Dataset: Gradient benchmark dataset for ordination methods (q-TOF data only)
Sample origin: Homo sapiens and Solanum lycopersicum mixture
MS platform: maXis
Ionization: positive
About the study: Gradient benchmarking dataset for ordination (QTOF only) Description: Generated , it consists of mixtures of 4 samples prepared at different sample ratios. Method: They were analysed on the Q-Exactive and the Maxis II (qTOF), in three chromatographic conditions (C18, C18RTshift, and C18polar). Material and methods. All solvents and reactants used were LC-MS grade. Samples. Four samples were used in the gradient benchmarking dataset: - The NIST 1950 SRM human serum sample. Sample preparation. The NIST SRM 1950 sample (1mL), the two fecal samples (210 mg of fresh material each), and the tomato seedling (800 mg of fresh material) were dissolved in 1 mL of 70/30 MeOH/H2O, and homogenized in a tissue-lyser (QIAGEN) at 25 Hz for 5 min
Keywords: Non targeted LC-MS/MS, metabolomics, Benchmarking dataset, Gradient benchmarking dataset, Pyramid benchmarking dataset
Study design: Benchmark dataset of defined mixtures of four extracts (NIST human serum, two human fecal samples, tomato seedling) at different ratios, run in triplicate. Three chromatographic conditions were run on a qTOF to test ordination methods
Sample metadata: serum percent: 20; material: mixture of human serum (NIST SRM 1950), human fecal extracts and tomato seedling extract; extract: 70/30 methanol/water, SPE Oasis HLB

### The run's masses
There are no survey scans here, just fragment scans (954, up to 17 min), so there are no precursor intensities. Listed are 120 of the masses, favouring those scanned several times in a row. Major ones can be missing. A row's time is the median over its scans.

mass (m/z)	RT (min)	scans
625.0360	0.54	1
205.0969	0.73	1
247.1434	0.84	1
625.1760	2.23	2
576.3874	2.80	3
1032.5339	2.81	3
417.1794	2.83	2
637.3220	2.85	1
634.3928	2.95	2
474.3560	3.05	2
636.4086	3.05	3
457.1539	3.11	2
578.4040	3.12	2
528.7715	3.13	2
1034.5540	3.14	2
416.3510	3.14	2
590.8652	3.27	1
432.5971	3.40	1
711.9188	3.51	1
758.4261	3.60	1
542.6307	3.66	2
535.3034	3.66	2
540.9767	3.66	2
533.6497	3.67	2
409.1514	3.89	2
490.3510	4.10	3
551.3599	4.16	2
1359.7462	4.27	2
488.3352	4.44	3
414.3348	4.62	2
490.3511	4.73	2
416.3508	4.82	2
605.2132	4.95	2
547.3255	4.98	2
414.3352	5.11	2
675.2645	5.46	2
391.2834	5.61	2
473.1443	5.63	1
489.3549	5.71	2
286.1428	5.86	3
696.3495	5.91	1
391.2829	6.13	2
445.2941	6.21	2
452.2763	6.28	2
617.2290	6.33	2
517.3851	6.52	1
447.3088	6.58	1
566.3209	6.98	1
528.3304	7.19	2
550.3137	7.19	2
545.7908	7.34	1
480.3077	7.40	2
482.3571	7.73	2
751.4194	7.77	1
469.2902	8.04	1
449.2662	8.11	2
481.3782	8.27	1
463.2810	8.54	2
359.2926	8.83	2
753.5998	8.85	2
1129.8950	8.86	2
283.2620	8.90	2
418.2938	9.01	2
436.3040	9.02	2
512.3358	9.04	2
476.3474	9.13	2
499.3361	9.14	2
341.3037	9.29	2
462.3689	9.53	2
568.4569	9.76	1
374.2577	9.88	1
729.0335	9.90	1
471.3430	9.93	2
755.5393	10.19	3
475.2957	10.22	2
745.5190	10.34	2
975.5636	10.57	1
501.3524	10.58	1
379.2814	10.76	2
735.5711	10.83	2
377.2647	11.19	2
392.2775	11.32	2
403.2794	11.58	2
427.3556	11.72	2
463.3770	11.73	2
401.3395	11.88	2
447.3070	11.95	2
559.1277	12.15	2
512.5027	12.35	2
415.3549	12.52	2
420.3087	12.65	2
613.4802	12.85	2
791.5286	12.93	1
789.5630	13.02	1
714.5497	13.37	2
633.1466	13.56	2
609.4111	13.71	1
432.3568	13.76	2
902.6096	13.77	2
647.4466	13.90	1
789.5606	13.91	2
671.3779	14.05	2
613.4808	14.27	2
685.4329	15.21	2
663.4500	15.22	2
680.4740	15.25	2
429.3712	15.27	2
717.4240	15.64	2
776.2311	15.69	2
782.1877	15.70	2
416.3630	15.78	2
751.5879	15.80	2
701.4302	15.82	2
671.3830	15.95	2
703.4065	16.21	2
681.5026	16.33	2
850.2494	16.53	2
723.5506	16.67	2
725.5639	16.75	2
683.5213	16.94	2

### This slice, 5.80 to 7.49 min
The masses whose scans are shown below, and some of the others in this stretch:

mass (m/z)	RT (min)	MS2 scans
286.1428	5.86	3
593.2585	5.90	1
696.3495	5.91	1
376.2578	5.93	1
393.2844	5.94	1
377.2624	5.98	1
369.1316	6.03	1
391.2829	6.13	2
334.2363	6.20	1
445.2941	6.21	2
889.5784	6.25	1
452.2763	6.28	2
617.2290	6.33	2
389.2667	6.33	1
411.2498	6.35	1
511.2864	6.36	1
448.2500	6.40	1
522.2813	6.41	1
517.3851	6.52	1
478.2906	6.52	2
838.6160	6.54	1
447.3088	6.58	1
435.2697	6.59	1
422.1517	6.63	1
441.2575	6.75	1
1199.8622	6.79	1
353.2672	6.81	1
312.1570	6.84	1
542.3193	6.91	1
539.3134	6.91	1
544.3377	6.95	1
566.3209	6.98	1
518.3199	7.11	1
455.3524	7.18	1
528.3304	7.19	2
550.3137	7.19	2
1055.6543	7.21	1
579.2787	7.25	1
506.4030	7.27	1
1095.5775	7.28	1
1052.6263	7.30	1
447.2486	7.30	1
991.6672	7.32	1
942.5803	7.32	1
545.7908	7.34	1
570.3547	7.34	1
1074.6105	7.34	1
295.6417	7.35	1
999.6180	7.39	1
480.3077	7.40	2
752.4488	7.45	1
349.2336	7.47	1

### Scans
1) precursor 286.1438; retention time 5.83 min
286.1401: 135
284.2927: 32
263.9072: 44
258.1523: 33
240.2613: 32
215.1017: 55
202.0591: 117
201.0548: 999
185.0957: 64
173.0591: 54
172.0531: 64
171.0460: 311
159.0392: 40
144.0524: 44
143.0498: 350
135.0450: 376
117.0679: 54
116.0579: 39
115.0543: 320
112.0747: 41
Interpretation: C17H19NO3, seen as [M+H]+. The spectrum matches Piperine, O=C(C=CC=Cc1ccc2c(c1)OCO2)N1CCCCC1 (MSI level 2).
Peak assignments:
112.0747 C6H10NO+ from *C(=O)N1CCCCC1
115.0543 C9H7+
143.0498 C10H7O+
173.0591 C11H9O2+ from *C=CC=Cc1ccc2c(c1)OCO2
185.0957 C13H13O+
201.0548 C12H9O3+ from *C(=O)C=CC=Cc1ccc2c(c1)OCO2
286.1401 precursor

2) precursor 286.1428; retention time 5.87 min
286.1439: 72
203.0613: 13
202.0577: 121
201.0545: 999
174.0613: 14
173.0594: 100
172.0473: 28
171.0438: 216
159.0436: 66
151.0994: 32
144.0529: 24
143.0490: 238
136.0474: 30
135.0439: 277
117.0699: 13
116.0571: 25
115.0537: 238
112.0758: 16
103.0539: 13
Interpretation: [M+H]+ of Piperine (C17H19NO3); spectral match. O=C(C=CC=Cc1ccc2c(c1)OCO2)N1CCCCC1.
Peak assignments:
115.0537 C9H7+
135.0439 C8H7O2+
143.0490 C10H7O+
159.0436 C10H7O2+
171.0438 C11H7O2+
173.0594 C11H9O2+ from *C=CC=Cc1ccc2c(c1)OCO2
201.0545 C12H9O3+ from *C(=O)C=CC=Cc1ccc2c(c1)OCO2
286.1439 precursor

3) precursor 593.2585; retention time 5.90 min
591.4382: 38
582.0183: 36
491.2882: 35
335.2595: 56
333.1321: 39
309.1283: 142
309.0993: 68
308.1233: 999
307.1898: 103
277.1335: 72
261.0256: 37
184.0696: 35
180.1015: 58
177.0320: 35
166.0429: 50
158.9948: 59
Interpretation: Appears at about the same time as scan 1, and together they fit one molecule, C17H19NO3, as [M+H]+ there and [2M+Na]+ here. That would make the ion C34H38N2NaO6+.
Peak assignments:
180.1015 C10H14NO2+
277.1335 C18H17N2O+
307.1898 C18H27O4+
309.0993 C19H14N2NaO+

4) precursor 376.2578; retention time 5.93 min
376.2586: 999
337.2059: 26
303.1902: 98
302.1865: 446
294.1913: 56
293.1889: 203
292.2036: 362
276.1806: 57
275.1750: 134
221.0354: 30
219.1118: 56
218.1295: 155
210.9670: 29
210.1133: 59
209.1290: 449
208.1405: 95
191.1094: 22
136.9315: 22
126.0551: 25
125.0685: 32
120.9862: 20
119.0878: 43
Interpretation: Ion formula C21H34N3O3+; adduct and structure open. (p = 0.94).
Peak assignments:
126.0551 C6H8NO2+
209.1290 C11H17N2O2+
210.1133 C11H16NO3+
218.1295 C12H16N3O+
219.1118 C12H15N2O2+
275.1750 C16H23N2O2+
292.2036 C18H28O3+•
302.1865 C17H24N3O2+ (loss of C4H10O)
376.2586 precursor

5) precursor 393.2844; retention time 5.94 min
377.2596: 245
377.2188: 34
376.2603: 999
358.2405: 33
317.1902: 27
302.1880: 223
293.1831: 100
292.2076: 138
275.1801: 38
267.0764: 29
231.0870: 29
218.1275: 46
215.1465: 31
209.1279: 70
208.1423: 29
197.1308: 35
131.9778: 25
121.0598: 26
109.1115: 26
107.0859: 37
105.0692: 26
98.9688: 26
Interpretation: [M+NH4]+ of C21H33N3O3; a weak lead is CC(C)(C)C(=O)Nc1cc(NC(=O)C(C)(C)C)cc(NC(=O)C(C)(C)C)c1 or something close to it. (p = 0.52). Likely class: Benzene and substituted derivatives.
Peak assignments:
209.1279 C11H17N2O2+
218.1275 C12H16N3O+
302.1880 C19H26O3+•
376.2603 C21H34N3O3+ (loss of NH3)
Candidates for C21H33N3O3 [M+NH4]+, with the chance of each:
CC(C)(C)C(=O)Nc1cc(NC(=O)C(C)(C)C)cc(NC(=O)C(C)(C)C)c1 0.38
N-[3,5-bis(2-methylbutanoylamino)phenyl]-2-methylbutanamide, CCC(C)C(=O)Nc1cc(NC(=O)C(C)CC)cc(NC(=O)C(C)CC)c1 0.05
not listed 0.57

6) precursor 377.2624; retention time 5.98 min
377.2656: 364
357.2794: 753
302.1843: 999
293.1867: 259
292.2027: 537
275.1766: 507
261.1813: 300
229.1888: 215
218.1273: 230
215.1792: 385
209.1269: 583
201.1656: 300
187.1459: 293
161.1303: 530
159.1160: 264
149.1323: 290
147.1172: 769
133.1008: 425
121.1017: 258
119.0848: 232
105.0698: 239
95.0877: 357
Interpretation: Tentatively CC(C)(C)C(=O)Nc1cc(NC(=O)C(C)(C)C)cc(NC(=O)C(C)(C)C)c1 (C21H33N3O3, [M+H]+). The selected precursor is its M+1 isotope peak. (p = 0.58)

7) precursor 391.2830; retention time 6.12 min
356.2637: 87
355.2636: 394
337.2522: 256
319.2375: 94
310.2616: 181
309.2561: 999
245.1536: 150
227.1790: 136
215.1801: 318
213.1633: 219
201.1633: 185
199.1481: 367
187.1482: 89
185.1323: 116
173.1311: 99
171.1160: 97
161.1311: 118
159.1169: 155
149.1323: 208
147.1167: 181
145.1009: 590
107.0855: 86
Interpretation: [M+H]+, C24H38O4, CC(CCC(=O)O)C1CCC2C3CCC4CC(O)CCC4(C)C3CC(=O)C12C, 12-Ketolithocholic acid [level 2]. Class: Lipids and lipid-like molecules / Steroids and steroid derivatives.
Peak assignments:
107.0855 C8H11+
145.1009 C11H13+
147.1167 C11H15+
149.1323 C11H17+
159.1169 C12H15+
171.1160 C13H15+
185.1323 C14H17+
187.1482 C14H19+
199.1481 C15H19+
201.1633 C15H21+
213.1633 C16H21+
215.1801 C16H23+
227.1790 C17H23+
245.1536 C16H21O2+
309.2561 C23H33+
337.2522 C24H33O+ (loss of 3 H2O)
355.2636 C24H35O2+ (loss of 2 H2O)

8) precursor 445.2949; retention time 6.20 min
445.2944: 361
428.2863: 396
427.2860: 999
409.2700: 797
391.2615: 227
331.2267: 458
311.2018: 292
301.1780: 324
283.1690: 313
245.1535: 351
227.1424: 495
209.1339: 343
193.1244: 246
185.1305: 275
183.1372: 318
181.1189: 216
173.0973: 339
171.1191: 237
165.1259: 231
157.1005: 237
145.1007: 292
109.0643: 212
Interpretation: Likely formula C27H40O5 ([M+H]+, ion C27H41O5+). (p = 0.87).
Peak assignments:
109.0643 C7H9O+
145.1007 C11H13+
157.1005 C12H13+
183.1372 C11H19O2+
227.1424 C16H19O+
245.1535 C16H21O2+
283.1690 C19H23O2+
301.1780 C19H25O3+
311.2018 C21H27O2+
331.2267 C21H31O3+
391.2615 C27H35O2+ (loss of 3 H2O)
427.2860 C27H39O4+ (loss of H2O)
445.2944 precursor
Candidates for C27H40O5 [M+H]+, with the chance of each:
CC1CCC2(OC1)OC1CC3C4CCC5=CC(O)C(O)CC5(C)C4CC(=O)C3(C)C1C2C 0.10
CC1CCC2(OC1)OC1CC3C4CCC5CC(=O)CCC5(C)C4CC(=O)C3(C)C1(O)C2C 0.05
not listed 0.85

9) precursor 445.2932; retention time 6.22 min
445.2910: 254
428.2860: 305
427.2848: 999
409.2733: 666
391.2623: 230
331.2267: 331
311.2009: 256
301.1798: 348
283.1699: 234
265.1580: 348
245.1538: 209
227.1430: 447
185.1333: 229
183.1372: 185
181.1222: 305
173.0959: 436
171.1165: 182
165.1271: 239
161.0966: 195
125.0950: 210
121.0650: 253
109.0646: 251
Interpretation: Ion formula C27H41O5+; adduct and structure open. (p = 1.00).
Peak assignments:
109.0646 C7H9O+
121.0650 C8H9O+
125.0950 C8H13O+
161.0966 C11H13O+
165.1271 C11H17O+
171.1165 C13H15+
173.0959 C12H13O+
181.1222 C11H17O2+
183.1372 C11H19O2+
185.1333 C14H17+
227.1430 C16H19O+
245.1538 C16H21O2+
283.1699 C19H23O2+
301.1798 C19H25O3+
311.2009 C21H27O2+
331.2267 C21H31O3+
391.2623 C27H35O2+ (loss of 3 H2O)
409.2733 C27H37O3+ (loss of 2 H2O)
427.2848 C27H39O4+ (loss of H2O)
445.2910 precursor

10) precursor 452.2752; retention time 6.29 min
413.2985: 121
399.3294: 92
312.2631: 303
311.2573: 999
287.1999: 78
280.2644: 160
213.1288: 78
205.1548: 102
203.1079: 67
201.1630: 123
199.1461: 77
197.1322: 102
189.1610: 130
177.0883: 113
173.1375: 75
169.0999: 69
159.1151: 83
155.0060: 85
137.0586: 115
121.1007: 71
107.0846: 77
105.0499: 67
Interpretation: Fragments are those of a lysophosphatidylethanolamine. Mass fits LPE 16:1, C21H42NO7P, as [M+H]+.
Peak assignments:
107.0846 C8H11+
121.1007 C9H13+
137.0586 C8H9O2+
197.1322 C15H17+
201.1630 C15H21+
280.2644 C18H34NO+
287.1999 C19H27O2+
311.2573 C19H35O3+

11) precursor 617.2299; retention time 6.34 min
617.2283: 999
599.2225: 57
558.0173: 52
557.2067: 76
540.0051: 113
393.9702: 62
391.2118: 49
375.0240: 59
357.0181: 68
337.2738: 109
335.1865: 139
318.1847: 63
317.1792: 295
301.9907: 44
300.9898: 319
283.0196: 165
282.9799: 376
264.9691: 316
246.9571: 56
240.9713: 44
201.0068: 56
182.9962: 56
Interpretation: Losses from the precursor: H2O to 599.2225. Candidate ion formulas, none certain: C28H38N2NaO12+ 0.52. The first would be C28H38N2O12 as [M+Na]+. Under C28H38N2NaO12+: fragments: 599.2225 C28H36N2NaO11+, 557.2067 C26H34N2NaO10+, 335.1865 C19H27O5+, 300.9898 C7H6N2NaO10+, 282.9799 C7H4N2NaO9+.

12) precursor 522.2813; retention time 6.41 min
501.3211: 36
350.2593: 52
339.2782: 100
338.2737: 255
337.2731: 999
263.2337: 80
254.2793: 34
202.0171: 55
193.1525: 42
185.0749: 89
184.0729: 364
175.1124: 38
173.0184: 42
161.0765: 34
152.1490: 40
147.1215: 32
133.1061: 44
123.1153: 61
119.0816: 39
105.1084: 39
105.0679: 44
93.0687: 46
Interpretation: [M+H]+ of LPS 18:2, C24H44NO9P. (p = 0.92).
Peak assignments:
184.0729 C5H15NO4P+
337.2731 C21H37O3+

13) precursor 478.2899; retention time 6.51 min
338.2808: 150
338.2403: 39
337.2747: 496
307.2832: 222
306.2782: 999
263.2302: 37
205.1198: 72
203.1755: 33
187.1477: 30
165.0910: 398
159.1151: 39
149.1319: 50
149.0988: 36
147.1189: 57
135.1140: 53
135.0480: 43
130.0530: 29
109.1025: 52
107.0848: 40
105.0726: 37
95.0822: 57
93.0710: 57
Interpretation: [M+H]+ of LPE 18:2, C23H44NO7P (rule-based lipid annotation).
Peak assignments:
107.0848 C8H11+
149.1319 C11H17+
165.0910 C10H13O2+
306.2782 C20H36NO+
337.2747 C21H37O3+

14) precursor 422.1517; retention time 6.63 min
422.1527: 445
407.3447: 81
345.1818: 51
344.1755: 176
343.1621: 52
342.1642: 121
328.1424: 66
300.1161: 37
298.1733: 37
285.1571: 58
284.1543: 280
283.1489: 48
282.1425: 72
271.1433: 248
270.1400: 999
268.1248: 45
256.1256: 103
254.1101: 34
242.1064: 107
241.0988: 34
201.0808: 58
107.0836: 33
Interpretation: [M+H]+ of C20H24FN3O4S; a weak lead is CC(C)c1nc(N(C)S(C)(=O)=O)nc(-c2ccc(F)cc2)c1C=CC1OCCO1 or something close to it. (p = 0.52).
Peak assignments:
201.0808 C12H10FN2+
242.1064 C11H15FN2O3+•
268.1248 C16H15FN3+
270.1400 C16H17FN3+
282.1425 C14H21FN3S+
283.1489 C19H20FO+
284.1543 C17H19FN3+
344.1755 C19H23FN3O2+ (loss of CH2O2S)
422.1527 precursor

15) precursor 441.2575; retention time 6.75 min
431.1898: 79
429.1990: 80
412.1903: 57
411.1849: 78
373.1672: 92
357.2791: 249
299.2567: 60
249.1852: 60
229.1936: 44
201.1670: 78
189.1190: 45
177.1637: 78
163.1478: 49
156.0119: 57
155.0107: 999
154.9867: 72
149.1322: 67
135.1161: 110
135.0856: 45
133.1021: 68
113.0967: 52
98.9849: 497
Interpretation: A weak lead: LPG O-14:1, C20H41O8P, [M+H]+. A better scan would help confirm this. (p = 0.52).
Peak assignments:
98.9849 H4O4P+
113.0967 C7H13O+
135.1161 C10H15+
149.1322 C11H17+
155.0107 C3H8O5P+
163.1478 C12H19+
177.1637 C13H21+
229.1936 C17H25+
299.2567 C18H35O3+

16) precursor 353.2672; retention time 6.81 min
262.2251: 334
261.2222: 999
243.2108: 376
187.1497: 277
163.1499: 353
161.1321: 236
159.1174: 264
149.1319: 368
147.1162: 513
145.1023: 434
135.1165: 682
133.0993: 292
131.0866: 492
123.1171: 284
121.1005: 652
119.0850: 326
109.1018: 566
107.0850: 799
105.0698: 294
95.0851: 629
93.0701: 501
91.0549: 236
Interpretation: Likely formula C21H36O4 ([M+H]+, ion C21H37O4+). (p = 0.92).
Peak assignments:
91.0549 C7H7+
93.0701 C7H9+
95.0851 C7H11+
105.0698 C8H9+
107.0850 C8H11+
109.1018 C8H13+
119.0850 C9H11+
121.1005 C9H13+
123.1171 C9H15+
135.1165 C10H15+
147.1162 C11H15+
149.1319 C11H17+
159.1174 C12H15+
161.1321 C12H17+
243.2108 C18H27+
261.2222 C18H29O+ (loss of C3H8O3)

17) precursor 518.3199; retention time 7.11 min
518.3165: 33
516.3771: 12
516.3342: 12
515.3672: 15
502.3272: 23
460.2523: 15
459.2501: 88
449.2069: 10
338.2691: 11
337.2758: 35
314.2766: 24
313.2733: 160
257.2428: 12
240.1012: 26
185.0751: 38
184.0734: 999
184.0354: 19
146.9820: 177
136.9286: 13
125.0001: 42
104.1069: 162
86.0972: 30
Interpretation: Ion formula C24H50NNaO7P+; adduct and structure open. (p = 1.00). Likely class: Glycerophospholipids.
Peak assignments:
104.1069 C5H14NO+
146.9820 C2H5NaO4P+
313.2733 C19H37O3+
459.2501 C21H41NaO7P+ (loss of C3H9N)
518.3165 precursor

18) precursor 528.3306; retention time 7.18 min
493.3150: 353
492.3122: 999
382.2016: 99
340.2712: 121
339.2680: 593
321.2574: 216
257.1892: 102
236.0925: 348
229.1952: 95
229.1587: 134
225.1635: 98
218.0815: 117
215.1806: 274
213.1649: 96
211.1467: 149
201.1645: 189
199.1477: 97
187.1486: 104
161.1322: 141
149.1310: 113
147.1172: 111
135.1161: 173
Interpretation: Likely formula C31H45NO6 ([M+H]+, ion C31H46NO6+). (p = 0.98). Likely class: Steroids and steroid derivatives.
Peak assignments:
135.1161 C10H15+
147.1172 C11H15+
161.1322 C12H17+
187.1486 C14H19+
199.1477 C15H19+
201.1645 C15H21+
211.1467 C16H19+
218.0815 C12H12NO3+
225.1635 C17H21+
229.1587 C16H21O+
229.1952 C17H25+
236.0925 C12H14NO4+
257.1892 C18H25O+
321.2574 C24H33+
339.2680 C24H35O+
382.2016 C23H28NO4+
492.3122 C31H42NO4+ (loss of 2 H2O)
Candidates for C31H45NO6 [M+H]+, with the chance of each:
CC(CCC(=O)Nc1ccc(O)c(C(=O)O)c1)C1CCC2C3CCC4CC(O)CCC4(C)C3CC(O)C12C (in silico) 0.18
CC(CCC(=O)Nc1ccc(O)c(C(=O)O)c1)C1CCC2C3C(O)CC4CC(O)CCC4(C)C3CCC12C 0.06
not listed 0.76

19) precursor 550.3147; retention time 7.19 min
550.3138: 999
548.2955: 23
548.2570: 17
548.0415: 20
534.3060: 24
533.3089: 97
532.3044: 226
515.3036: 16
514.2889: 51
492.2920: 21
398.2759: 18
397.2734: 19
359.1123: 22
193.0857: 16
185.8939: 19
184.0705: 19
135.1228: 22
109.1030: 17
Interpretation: Comes out with scan 18, and together they fit one molecule, C31H45NO6, as [M+H]+ there and [M+Na]+ here. So this ion is probably C31H45NNaO6+.
Peak assignments:
193.0857 C11H13O3+
397.2734 C26H37O3+
532.3044 C31H43NNaO5+ (loss of H2O)
550.3138 precursor
Candidates for C31H45NO6 [M+Na]+, with the chance of each:
CC(CCC(=O)Nc1ccc(O)c(C(=O)O)c1)C1CCC2C3CCC4CC(O)CCC4(C)C3CC(O)C12C (in silico) 0.12
CC(CCC(=O)Nc1ccc(O)c(C(=O)O)c1)C1CCC2C3C(O)CC4CC(O)CCC4(C)C3CCC12C 0.04
not listed 0.84

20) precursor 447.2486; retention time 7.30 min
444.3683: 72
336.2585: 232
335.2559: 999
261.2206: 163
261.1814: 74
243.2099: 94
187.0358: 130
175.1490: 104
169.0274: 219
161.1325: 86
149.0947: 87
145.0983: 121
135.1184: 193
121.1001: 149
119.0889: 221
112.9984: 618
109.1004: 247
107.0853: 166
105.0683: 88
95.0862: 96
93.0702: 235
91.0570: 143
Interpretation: Likely formula C22H39O7P ([M+H]+, ion C22H40O7P+). (p = 0.94). Likely class: Glycerophospholipids.
Peak assignments:
93.0702 C7H9+
95.0862 C7H11+
107.0853 C8H11+
109.1004 C8H13+
121.1001 C9H13+
161.1325 C12H17+
187.0358 C4H12O6P+
243.2099 C18H27+
261.2206 C18H29O+
335.2559 C21H35O3+
Candidates for C22H39O7P [M+H]+, with the chance of each:
CCC=CCC=CCC=CCCCCCCCC(=O)OCC(O)COP(=O)(O)OC (in silico) 0.11
CCC=CCC=CCC=CCCCCCCCC(=O)OC(CO)COP(=O)(O)OC (in silico) 0.04
not listed 0.85

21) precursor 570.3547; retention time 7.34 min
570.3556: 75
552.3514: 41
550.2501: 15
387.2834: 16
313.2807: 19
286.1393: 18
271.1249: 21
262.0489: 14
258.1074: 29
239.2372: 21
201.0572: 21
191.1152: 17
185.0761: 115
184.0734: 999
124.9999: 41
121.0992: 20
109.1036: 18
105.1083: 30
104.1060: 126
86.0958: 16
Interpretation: Level 3: LPC 22:5 | C30H52NO7P | [M+H]+.
Peak assignments:
104.1060 C5H14NO+
124.9999 C2H6O4P+
184.0734 C5H15NO4P+
570.3556 precursor

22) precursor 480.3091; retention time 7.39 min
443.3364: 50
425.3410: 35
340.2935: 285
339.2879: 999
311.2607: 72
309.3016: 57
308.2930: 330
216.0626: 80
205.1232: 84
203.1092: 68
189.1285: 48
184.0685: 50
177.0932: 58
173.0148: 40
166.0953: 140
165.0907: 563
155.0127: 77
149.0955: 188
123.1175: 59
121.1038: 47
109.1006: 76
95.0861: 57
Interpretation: Level 3: LPE 18:1 | C23H46NO7P | [M+H]+. The chain is known only by its carbons and double bonds.
Peak assignments:
95.0861 C7H11+
109.1006 C8H13+
123.1175 C9H15+
149.0955 C10H13O+
165.0907 C10H13O2+
205.1232 C13H17O2+
216.0626 C5H15NO6P+
308.2930 C20H38NO+
339.2879 C21H39O3+

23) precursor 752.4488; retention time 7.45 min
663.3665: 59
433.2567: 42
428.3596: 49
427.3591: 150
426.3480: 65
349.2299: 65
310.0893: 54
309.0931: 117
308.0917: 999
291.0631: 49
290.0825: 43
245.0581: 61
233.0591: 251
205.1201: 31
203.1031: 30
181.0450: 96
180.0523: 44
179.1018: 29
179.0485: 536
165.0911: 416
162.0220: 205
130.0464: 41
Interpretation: Likely formula C39H65N3O9S ([M+H]+, ion C39H66N3O9S+). (p = 0.93).
Peak assignments:
162.0220 C5H8NO3S+
165.0911 C10H13O2+
181.0450 C4H9N2O6+
349.2299 C20H33N2OS+
426.3480 C27H44N3O+
433.2567 C25H37O6+
663.3665 C35H55N2O8S+ (loss of C4H11NO)

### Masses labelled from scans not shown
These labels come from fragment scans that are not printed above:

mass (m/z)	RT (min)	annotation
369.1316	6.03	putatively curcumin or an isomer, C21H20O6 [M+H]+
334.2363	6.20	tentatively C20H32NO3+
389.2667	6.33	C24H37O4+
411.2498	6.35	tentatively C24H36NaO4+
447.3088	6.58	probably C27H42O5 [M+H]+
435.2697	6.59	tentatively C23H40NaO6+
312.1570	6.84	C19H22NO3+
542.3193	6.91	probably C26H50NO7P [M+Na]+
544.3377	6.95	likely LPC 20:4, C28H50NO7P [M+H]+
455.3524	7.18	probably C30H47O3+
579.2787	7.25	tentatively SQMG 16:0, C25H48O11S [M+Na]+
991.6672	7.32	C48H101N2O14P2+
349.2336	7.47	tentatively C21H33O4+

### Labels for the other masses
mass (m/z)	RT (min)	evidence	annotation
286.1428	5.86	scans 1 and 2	putatively Piperine, C17H19NO3 [M+H]+
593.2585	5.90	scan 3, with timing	probably [2M+Na]+ of the molecule that gives 286.1428 (putatively Piperine)
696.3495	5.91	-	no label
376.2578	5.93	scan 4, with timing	probably [M+H]+ of the molecule that gives 393.2844 (C21H33N3O3), usually a lab contaminant
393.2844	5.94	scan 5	tentatively CC(C)(C)C(=O)Nc1cc(NC(=O)C(C)(C)C)cc(NC(=O)C(C)(C)C)c1 or an isomer, C21H33N3O3 [M+NH4]+, usually a lab contaminant
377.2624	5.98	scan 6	perhaps an isotope peak of C21H34N3O3+
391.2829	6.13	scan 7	putatively 12-Ketolithocholic acid, C24H38O4 [M+H]+
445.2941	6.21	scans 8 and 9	probably C27H40O5 [M+H]+
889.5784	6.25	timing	probably [2M+H]+ of the molecule that gives 445.2941 (C27H40O5)
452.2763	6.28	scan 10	LPE 16:1, C21H42NO7P [M+H]+
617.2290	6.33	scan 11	no label
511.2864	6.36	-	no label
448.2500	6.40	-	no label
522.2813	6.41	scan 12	LPS 18:2, C24H44NO9P [M+H]+
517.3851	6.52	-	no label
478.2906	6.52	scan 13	LPE 18:2, C23H44NO7P [M+H]+
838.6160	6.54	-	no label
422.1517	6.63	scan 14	tentatively CC(C)c1nc(N(C)S(C)(=O)=O)nc(-c2ccc(F)cc2)c1C=CC1OCCO1 or an isomer, C20H24FN3O4S [M+H]+
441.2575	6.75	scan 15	tentatively LPG O-14:1, C20H41O8P [M+H]+
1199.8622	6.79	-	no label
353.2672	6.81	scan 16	probably C21H36O4 [M+H]+
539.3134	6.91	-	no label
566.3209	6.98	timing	probably [M+Na]+ of the molecule that gives 544.3377 (likely LPC 20:4)
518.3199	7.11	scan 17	C24H50NNaO7P+
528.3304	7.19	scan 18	probably C31H45NO6 [M+H]+
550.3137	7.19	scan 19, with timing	probably [M+Na]+ of the molecule that gives 528.3304 (C31H45NO6)
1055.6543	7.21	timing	probably [2M+H]+ of the molecule that gives 528.3304 (C31H45NO6)
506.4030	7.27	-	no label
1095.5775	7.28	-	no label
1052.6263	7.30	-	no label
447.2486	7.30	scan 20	probably C22H39O7P [M+H]+
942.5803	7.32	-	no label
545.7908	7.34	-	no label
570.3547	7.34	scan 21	LPC 22:5, C30H52NO7P [M+H]+
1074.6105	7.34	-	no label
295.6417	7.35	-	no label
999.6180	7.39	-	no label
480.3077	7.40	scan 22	LPE 18:1, C23H46NO7P [M+H]+
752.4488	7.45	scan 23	probably C39H65N3O9S [M+H]+

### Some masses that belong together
- At 5.86 min, 2 masses probably come from one molecule, putatively Piperine (C17H19NO3): 286.1428 [M+H]+ and 593.2585 [2M+Na]+.
- At 5.94 min, 2 masses probably come from one molecule, tentatively CC(C)(C)C(=O)Nc1cc(NC(=O)C(C)(C)C)cc(NC(=O)C(C)(C)C)c1 or an isomer (C21H33N3O3), usually a lab contaminant: 393.2844 [M+NH4]+ and 376.2578 [M+H]+.
- At 6.21 min, 2 masses probably come from one molecule, C27H40O5: 445.2941 [M+H]+ and 889.5784 [2M+H]+.
- At 6.95 min, 2 masses probably come from one molecule, likely LPC 20:4 (C28H50NO7P): 544.3377 [M+H]+ and 566.3209 [M+Na]+.
- At 7.19 min, 3 masses probably come from one molecule, C31H45NO6: 528.3304 [M+H]+, 550.3137 [M+Na]+ and 1055.6543 [2M+H]+.